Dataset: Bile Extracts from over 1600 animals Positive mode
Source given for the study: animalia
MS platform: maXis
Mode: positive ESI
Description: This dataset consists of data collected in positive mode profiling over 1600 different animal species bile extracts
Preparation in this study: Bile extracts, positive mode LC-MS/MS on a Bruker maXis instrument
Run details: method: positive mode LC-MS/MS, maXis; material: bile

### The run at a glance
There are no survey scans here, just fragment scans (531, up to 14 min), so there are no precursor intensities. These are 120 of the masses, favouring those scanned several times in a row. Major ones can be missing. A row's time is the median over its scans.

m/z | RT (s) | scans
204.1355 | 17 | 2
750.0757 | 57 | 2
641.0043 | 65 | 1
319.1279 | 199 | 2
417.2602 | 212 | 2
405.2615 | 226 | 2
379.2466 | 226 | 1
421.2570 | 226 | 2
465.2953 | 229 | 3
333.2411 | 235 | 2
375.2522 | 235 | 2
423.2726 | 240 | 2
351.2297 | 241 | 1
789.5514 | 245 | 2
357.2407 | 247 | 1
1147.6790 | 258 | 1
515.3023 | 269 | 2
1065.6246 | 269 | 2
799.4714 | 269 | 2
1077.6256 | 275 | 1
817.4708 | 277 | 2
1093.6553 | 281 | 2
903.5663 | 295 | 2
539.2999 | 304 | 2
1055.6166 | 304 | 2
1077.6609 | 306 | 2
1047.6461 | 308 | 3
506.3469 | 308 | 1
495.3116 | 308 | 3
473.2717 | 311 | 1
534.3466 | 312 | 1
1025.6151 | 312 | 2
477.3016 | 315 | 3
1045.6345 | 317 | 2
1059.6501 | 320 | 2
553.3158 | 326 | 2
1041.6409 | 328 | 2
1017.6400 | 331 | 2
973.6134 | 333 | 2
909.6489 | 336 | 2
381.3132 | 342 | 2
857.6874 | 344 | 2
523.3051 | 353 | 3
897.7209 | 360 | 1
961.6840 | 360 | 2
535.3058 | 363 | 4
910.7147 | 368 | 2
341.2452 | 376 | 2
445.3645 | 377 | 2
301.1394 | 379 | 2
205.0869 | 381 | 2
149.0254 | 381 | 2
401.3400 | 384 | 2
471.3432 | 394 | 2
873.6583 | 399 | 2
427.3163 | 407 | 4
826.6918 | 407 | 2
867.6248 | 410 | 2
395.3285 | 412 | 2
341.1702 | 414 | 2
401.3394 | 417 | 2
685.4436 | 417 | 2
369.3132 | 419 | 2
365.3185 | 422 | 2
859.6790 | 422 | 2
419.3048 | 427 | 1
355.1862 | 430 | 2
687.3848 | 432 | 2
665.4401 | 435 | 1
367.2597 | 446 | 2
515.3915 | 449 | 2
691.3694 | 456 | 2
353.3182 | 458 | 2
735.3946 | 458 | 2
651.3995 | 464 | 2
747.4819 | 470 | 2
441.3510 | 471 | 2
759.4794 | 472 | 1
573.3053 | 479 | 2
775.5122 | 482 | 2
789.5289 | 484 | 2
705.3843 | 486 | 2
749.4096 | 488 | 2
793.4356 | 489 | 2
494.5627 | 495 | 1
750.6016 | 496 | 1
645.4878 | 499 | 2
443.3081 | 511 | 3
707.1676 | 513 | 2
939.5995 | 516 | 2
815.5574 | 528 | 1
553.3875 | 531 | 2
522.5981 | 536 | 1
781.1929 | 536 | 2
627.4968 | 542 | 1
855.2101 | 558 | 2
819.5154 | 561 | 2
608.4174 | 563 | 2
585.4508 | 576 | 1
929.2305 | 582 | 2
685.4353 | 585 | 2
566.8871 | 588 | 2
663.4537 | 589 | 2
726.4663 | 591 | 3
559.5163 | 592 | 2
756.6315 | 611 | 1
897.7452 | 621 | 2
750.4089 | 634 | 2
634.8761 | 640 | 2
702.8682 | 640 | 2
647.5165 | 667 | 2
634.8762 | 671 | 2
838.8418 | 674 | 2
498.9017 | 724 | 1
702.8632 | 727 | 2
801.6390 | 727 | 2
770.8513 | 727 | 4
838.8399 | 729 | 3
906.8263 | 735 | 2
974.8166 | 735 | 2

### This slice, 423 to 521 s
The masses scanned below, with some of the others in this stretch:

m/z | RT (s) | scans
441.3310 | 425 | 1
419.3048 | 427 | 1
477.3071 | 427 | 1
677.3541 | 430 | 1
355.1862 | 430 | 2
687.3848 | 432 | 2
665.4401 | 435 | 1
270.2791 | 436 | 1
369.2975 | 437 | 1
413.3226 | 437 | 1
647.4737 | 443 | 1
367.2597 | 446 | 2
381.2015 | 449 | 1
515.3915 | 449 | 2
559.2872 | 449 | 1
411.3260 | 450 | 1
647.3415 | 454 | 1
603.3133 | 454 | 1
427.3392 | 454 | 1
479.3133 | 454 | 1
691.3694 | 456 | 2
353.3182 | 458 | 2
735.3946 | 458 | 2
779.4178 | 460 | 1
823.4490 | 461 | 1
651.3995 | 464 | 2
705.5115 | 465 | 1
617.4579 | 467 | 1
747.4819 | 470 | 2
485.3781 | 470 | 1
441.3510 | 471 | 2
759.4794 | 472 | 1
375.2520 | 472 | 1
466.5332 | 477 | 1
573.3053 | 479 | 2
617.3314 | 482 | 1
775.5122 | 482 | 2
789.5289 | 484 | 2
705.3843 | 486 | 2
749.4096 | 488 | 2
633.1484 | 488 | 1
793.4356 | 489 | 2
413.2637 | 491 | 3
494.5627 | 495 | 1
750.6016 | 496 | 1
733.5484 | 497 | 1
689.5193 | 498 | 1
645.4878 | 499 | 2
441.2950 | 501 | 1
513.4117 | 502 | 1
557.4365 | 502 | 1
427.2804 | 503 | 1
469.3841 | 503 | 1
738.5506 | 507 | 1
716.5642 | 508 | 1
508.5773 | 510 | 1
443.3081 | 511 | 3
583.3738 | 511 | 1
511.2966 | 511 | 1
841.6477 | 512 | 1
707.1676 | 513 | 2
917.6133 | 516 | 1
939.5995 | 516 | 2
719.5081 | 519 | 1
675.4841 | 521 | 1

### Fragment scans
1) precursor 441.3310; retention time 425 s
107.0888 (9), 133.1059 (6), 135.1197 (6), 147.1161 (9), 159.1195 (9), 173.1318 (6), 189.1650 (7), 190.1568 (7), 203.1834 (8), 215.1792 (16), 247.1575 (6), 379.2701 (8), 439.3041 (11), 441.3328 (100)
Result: Best ion formula, uncertain: C29H45O3+. This scan alone may not settle the call.

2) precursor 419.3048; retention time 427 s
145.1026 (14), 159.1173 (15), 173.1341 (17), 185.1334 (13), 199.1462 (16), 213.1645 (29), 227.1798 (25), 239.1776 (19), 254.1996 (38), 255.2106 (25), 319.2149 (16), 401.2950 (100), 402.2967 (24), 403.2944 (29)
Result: Precursor loses H2O to 401.2950. Small ions: 159.1173 C12H15+. No confident formula. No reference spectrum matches.

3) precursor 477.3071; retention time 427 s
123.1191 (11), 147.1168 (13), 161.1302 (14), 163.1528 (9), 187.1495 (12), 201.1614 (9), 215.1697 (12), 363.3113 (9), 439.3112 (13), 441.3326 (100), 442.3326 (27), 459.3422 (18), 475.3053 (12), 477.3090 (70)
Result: Precursor loses HCl to 441.3326. Small ions: 147.1168 C11H15+. No confident formula. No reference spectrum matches.

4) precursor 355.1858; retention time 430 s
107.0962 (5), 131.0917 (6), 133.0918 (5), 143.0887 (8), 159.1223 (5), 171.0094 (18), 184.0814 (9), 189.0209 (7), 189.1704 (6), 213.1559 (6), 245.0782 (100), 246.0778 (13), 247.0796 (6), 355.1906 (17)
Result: Likely formula C20H28O4 ([M+Na]+, ion C20H28NaO4+). Class: Benzene and substituted derivatives. This scan alone may not settle the call.

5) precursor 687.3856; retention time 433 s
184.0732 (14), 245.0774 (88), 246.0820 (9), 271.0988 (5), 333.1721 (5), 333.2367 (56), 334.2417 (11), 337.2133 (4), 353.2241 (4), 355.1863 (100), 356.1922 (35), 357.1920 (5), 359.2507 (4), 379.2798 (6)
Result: Appears at about the same time as scan 4, and the two masses fit one molecule, C20H28O4, as [M+Na]+ there and [2M+Na]+ here. The ion is then C40H56NaO8+.
Peaks:
  245.0774 C12H14NaO4+
  333.1721 C19H25O5+
  333.2367 C19H34NaO3+
  379.2798 C21H40NaO4+

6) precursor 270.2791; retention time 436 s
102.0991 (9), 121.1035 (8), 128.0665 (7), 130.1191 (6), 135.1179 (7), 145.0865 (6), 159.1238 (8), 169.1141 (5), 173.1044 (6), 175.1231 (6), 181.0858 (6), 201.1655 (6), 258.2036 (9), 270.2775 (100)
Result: The ion is C17H36NO+. This scan alone may not settle the call.

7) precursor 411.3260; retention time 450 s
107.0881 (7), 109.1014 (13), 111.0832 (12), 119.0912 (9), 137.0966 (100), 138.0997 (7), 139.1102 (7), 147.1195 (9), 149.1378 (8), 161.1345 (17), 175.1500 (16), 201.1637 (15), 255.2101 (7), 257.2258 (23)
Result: Best ion formula, uncertain: C28H43O2+.
Peaks:
  109.1014 C8H13+
  137.0966 C9H13O+
  139.1102 C9H15O+
  201.1637 C15H21+
  255.2101 C19H27+ (C9H16O2 lost)
  257.2258 C19H29+ (C9H14O2 lost)

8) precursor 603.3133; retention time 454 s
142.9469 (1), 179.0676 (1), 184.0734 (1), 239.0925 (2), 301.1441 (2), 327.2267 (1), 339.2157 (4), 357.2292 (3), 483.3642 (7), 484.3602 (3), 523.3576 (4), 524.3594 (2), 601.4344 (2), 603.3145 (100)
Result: Precursor loses SO3 to 523.3576. No confident formula. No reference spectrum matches.

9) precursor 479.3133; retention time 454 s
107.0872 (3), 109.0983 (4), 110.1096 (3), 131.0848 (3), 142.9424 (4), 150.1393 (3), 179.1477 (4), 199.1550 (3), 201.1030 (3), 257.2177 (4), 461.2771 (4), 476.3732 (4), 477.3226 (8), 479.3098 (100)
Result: Best ion formula, uncertain: C24H48O7P+. Another ion of the same compound would help confirm this.

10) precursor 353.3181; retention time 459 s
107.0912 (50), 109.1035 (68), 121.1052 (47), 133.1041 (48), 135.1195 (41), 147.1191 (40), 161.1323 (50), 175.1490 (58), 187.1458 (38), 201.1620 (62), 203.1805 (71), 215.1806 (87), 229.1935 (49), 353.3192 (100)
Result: Best ion formula, uncertain: C26H41+.

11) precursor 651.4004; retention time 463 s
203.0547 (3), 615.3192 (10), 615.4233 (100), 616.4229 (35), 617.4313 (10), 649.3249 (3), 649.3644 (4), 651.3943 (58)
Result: Likely formula C35H61ClO7 ([M+Na]+, ion C35H61ClNaO7+).
Peaks:
  615.4233 C35H60NaO7+ (HCl lost)
  651.3943 precursor
Candidates for C35H61ClO7 [M+Na]+, with the chance of each:
  CCC(CCC(C)C1CCC2C3CC(Cl)C4(O)CC(OC5OC(CO)C(O)C(O)C5O)CCC4(C)C3CCC12C)C(C)C, p=46%
  none of these, p=54%

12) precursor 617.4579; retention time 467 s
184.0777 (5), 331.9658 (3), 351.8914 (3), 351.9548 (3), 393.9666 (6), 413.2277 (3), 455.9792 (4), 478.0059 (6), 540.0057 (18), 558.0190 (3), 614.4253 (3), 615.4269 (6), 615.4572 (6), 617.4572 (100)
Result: Best ion formula, uncertain: C32H66NaO9+. Another ion of the same compound would help confirm this.

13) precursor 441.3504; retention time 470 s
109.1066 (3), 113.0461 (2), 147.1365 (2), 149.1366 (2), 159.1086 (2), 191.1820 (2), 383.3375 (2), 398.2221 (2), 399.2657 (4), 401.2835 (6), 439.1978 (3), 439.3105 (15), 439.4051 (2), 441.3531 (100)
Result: Best ion formula, uncertain: C24H50NaO5+. Another ion of the same compound would help confirm this.

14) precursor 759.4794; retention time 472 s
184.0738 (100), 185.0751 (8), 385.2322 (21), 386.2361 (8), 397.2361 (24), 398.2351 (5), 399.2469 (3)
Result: Best ion formula, uncertain: C39H74KN2NaO6P+. Another ion of the same compound would help confirm this.

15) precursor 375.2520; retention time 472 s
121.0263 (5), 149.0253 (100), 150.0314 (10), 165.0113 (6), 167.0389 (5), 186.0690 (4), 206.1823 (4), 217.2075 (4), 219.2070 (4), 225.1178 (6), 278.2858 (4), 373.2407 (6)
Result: Best ion formula, uncertain: C23H35O4+. Some main peaks are unassigned, so the spectrum may be mixed.

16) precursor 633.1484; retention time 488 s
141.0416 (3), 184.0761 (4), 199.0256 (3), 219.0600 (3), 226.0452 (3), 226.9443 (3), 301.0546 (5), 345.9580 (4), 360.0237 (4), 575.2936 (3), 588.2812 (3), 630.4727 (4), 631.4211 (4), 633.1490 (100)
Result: Reads as siloxane background ion. This scan alone may not settle the call.

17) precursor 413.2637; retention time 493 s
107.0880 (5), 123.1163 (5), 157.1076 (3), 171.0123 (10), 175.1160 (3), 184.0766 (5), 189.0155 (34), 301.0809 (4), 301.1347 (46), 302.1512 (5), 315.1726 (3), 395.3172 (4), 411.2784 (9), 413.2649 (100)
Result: Best ion formula, uncertain: C24H38NaO4+.

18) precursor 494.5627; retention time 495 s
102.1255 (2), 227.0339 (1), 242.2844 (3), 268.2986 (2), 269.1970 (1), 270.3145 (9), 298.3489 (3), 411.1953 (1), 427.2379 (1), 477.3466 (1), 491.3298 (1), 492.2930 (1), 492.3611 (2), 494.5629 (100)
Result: [M]+ of C34H72N; a weak lead is Dihexadecyldimethylammonium, CCCCCCCCCCCCCCCC[N+](C)(C)CCCCCCCCCCCCCCCC or something close to it.
Peaks:
  242.2844 C16H36N+
  268.2986 C18H38N+
  270.3145 C18H40N+
  298.3489 C20H44N+ (C14H28 lost)
  494.5629 precursor
Candidates for C34H72N [M]+, with the chance of each:
  Dihexadecyldimethylammonium, CCCCCCCCCCCCCCCC[N+](C)(C)CCCCCCCCCCCCCCCC, p=36%
  none of these, p=64%

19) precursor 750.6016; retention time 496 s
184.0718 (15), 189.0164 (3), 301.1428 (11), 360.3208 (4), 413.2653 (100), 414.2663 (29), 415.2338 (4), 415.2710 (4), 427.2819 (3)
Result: Candidate ion formulas, none certain: C48H80NO5+ 0.47. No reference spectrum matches.

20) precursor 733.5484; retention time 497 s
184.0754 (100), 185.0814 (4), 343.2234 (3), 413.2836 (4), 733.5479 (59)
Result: Best ion formula, uncertain: C39H78N2O8P+. Another ion of the same compound would help confirm this.
Peaks:
  184.0754 C12H10NO+
  733.5479 precursor

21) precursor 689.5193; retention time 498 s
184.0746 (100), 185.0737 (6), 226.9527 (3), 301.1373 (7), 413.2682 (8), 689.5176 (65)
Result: Best ion formula, uncertain: C37H74N2O7P+.

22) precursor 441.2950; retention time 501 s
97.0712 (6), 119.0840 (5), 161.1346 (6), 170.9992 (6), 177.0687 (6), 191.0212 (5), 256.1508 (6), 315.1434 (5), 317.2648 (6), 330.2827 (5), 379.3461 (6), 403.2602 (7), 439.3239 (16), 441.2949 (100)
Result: The ion is C26H42NaO4+. This scan alone may not settle the call.

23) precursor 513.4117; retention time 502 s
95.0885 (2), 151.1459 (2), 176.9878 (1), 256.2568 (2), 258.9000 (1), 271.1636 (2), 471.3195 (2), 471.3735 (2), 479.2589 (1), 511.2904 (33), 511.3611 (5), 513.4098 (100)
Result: The ion is C28H58NaO6+. Another ion of the same compound would help confirm this.

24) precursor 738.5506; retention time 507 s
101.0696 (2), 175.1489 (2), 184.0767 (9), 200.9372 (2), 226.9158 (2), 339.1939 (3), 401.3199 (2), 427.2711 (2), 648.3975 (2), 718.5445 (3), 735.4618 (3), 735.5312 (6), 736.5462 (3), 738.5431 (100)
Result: Precursor loses HF to 718.5445. Small ions: 101.0696 C4H9N2O+. No confident formula. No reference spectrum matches.

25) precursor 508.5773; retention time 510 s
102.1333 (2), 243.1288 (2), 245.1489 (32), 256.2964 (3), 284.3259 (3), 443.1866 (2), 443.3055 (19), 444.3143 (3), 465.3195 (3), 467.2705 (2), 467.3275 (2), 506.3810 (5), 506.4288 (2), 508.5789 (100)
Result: Best ion formula, uncertain: C35H74N+. This scan alone may not settle the call.

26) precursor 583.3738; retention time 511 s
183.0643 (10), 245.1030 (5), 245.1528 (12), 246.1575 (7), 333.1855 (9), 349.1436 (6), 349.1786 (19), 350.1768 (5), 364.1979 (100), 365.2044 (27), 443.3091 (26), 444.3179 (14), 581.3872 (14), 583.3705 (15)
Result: Best ion formula, uncertain: C32H57KNaO5+. Another ion of the same compound would help confirm this.
Peaks:
  183.0643 C9H11O4+
  349.1436 C17H26KO5+
  349.1786 C18H30KO4+
  365.2044 C17H35KNaO4+
  583.3705 precursor

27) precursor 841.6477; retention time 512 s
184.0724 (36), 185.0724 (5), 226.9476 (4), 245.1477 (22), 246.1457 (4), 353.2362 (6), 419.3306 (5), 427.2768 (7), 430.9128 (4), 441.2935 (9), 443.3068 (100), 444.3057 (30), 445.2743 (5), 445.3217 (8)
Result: Best ion formula, uncertain: C47H90N2O8P+. Another ion of the same compound would help confirm this.
Peaks:
  184.0724 C5H15NO4P+
  245.1477 C11H21N2O4+

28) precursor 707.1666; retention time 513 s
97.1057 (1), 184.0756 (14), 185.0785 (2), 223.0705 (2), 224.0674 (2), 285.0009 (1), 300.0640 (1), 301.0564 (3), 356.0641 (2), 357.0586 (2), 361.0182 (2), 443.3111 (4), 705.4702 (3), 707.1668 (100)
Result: Reads as siloxane background ion. This scan alone may not settle the call.

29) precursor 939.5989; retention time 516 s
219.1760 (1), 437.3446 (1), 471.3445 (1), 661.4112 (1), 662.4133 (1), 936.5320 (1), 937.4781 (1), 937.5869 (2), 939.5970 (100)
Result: Best ion formula, uncertain: C51H88O13P+. This scan alone may not settle the call.

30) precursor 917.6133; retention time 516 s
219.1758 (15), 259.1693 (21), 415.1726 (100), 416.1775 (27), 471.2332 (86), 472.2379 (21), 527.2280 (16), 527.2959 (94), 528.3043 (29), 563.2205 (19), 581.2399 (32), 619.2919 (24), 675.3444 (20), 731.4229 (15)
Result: [M+H]+ of C56H84O10; best candidate, uncertain: CC(C)(C)c1cc(CCC(=O)OCC(CO)(COC(=O)CCc2cc(C(C)(C)C)c(O)c(C(C)(C)C)c2)COC(=O)CCc2cc(C(C)(C)C)c(O)c(C(C)(C)C)c2)cc(C(C)(C)C)c1O. This scan alone may not settle the call.
Peaks:
  219.1758 C15H23O+
  259.1693 C17H23O2+
  527.2280 C29H35O9+
  527.2959 C31H43O7+
  581.2399 C32H37O10+
  619.2919 C36H43O9+
Candidates for C56H84O10 [M+H]+, with the chance of each:
  CC(C)(C)c1cc(CCC(=O)OCC(CO)(COC(=O)CCc2cc(C(C)(C)C)c(O)c(C(C)(C)C)c2)COC(=O)CCc2cc(C(C)(C)C)c(O)c(C(C)(C)C)c2)cc(C(C)(C)C)c1O, p=68%
  none of these, p=32%

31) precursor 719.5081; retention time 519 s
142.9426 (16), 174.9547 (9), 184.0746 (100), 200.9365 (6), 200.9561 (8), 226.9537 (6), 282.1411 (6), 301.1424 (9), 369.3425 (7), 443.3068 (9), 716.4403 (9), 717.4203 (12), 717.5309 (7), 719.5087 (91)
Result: Best ion formula, uncertain: C41H72N2O6P+.
Peaks:
  174.9547 C3N2O5P+
  719.5087 precursor

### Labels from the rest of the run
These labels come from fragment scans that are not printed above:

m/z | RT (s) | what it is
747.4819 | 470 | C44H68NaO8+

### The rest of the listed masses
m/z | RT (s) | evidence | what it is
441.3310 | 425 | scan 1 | tentatively C29H45O3+
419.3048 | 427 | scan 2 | unlabelled
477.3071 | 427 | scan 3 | unlabelled
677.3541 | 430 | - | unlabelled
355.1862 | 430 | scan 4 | probably C20H28O4 [M+Na]+
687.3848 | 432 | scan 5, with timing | probably [2M+Na]+ of the molecule that gives 355.1862 (C20H28O4)
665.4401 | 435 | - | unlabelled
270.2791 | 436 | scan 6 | probably C17H36NO+
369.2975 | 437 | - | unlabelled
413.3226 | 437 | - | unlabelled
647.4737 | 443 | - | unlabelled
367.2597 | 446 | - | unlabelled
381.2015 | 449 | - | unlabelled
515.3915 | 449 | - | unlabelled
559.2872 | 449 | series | likely an ethoxylated polymer, in a series with steps of C2H4O
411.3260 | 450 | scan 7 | tentatively C28H43O2+
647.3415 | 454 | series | likely an ethoxylated polymer, in a series with steps of C2H4O
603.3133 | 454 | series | likely an ethoxylated polymer, in a series with steps of C2H4O
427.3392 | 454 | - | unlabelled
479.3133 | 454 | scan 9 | tentatively C24H48O7P+
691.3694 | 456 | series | likely an ethoxylated polymer, in a series with steps of C2H4O
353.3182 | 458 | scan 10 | tentatively C26H41+
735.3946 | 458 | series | likely an ethoxylated polymer, in a series with steps of C2H4O
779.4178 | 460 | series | likely an ethoxylated polymer, in a series with steps of C2H4O
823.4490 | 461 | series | likely an ethoxylated polymer, in a series with steps of C2H4O
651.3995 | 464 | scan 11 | probably C35H61ClO7 [M+Na]+
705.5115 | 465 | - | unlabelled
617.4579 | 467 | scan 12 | tentatively C32H66NaO9+
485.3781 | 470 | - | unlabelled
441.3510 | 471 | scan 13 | tentatively C24H50NaO5+
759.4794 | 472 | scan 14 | tentatively C39H74KN2NaO6P+
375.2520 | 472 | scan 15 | tentatively C23H35O4+ (the spectrum may be mixed)
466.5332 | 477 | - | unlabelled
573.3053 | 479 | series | likely an ethoxylated polymer, in a series with steps of C2H4O
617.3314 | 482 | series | likely an ethoxylated polymer, in a series with steps of C2H4O
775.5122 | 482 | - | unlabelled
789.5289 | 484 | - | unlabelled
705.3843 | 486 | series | likely an ethoxylated polymer, in a series with steps of C2H4O
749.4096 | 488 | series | likely an ethoxylated polymer, in a series with steps of C2H4O
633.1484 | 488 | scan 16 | probably a siloxane background ion
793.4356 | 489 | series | likely an ethoxylated polymer, in a series with steps of C2H4O
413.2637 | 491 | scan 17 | tentatively C24H38NaO4+
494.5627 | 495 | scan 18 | tentatively Dihexadecyldimethylammonium or an isomer, C34H72N [M]+, usually a lab contaminant
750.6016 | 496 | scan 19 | unlabelled
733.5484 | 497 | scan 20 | tentatively C39H78N2O8P+
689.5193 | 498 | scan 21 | tentatively C37H74N2O7P+
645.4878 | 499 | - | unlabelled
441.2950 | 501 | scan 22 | probably C26H42NaO4+
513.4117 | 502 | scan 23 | probably C28H58NaO6+
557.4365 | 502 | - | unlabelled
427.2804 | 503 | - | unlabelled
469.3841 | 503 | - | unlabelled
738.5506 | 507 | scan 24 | unlabelled
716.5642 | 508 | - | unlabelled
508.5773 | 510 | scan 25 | tentatively C35H74N+
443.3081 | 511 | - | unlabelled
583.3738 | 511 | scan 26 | tentatively C32H57KNaO5+
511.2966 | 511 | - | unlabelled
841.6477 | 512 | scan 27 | tentatively C47H90N2O8P+
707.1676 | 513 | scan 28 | probably a siloxane background ion
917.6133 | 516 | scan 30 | tentatively CC(C)(C)c1cc(CCC(=O)OCC(CO)(COC(=O)CCc2cc(C(C)(C)C)c(O)c(C(C)(C)C)c2)COC(=O)CCc2cc(C(C)(C)C)c(O)c(C(C)(C)C)c2)cc(C(C)(C)C)c1O, C56H84O10 [M+H]+, usually a lab contaminant
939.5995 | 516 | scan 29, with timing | tentatively C51H88O13P+, though it may just be [M+Na]+ of the molecule that gives 917.6133 (C56H84O10), usually a lab contaminant
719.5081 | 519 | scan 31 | tentatively C41H72N2O6P+
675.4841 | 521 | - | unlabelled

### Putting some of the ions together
- At 430 s, 2 masses probably come from one molecule, C20H28O4: 355.1862 [M+Na]+ and 687.3848 [2M+Na]+.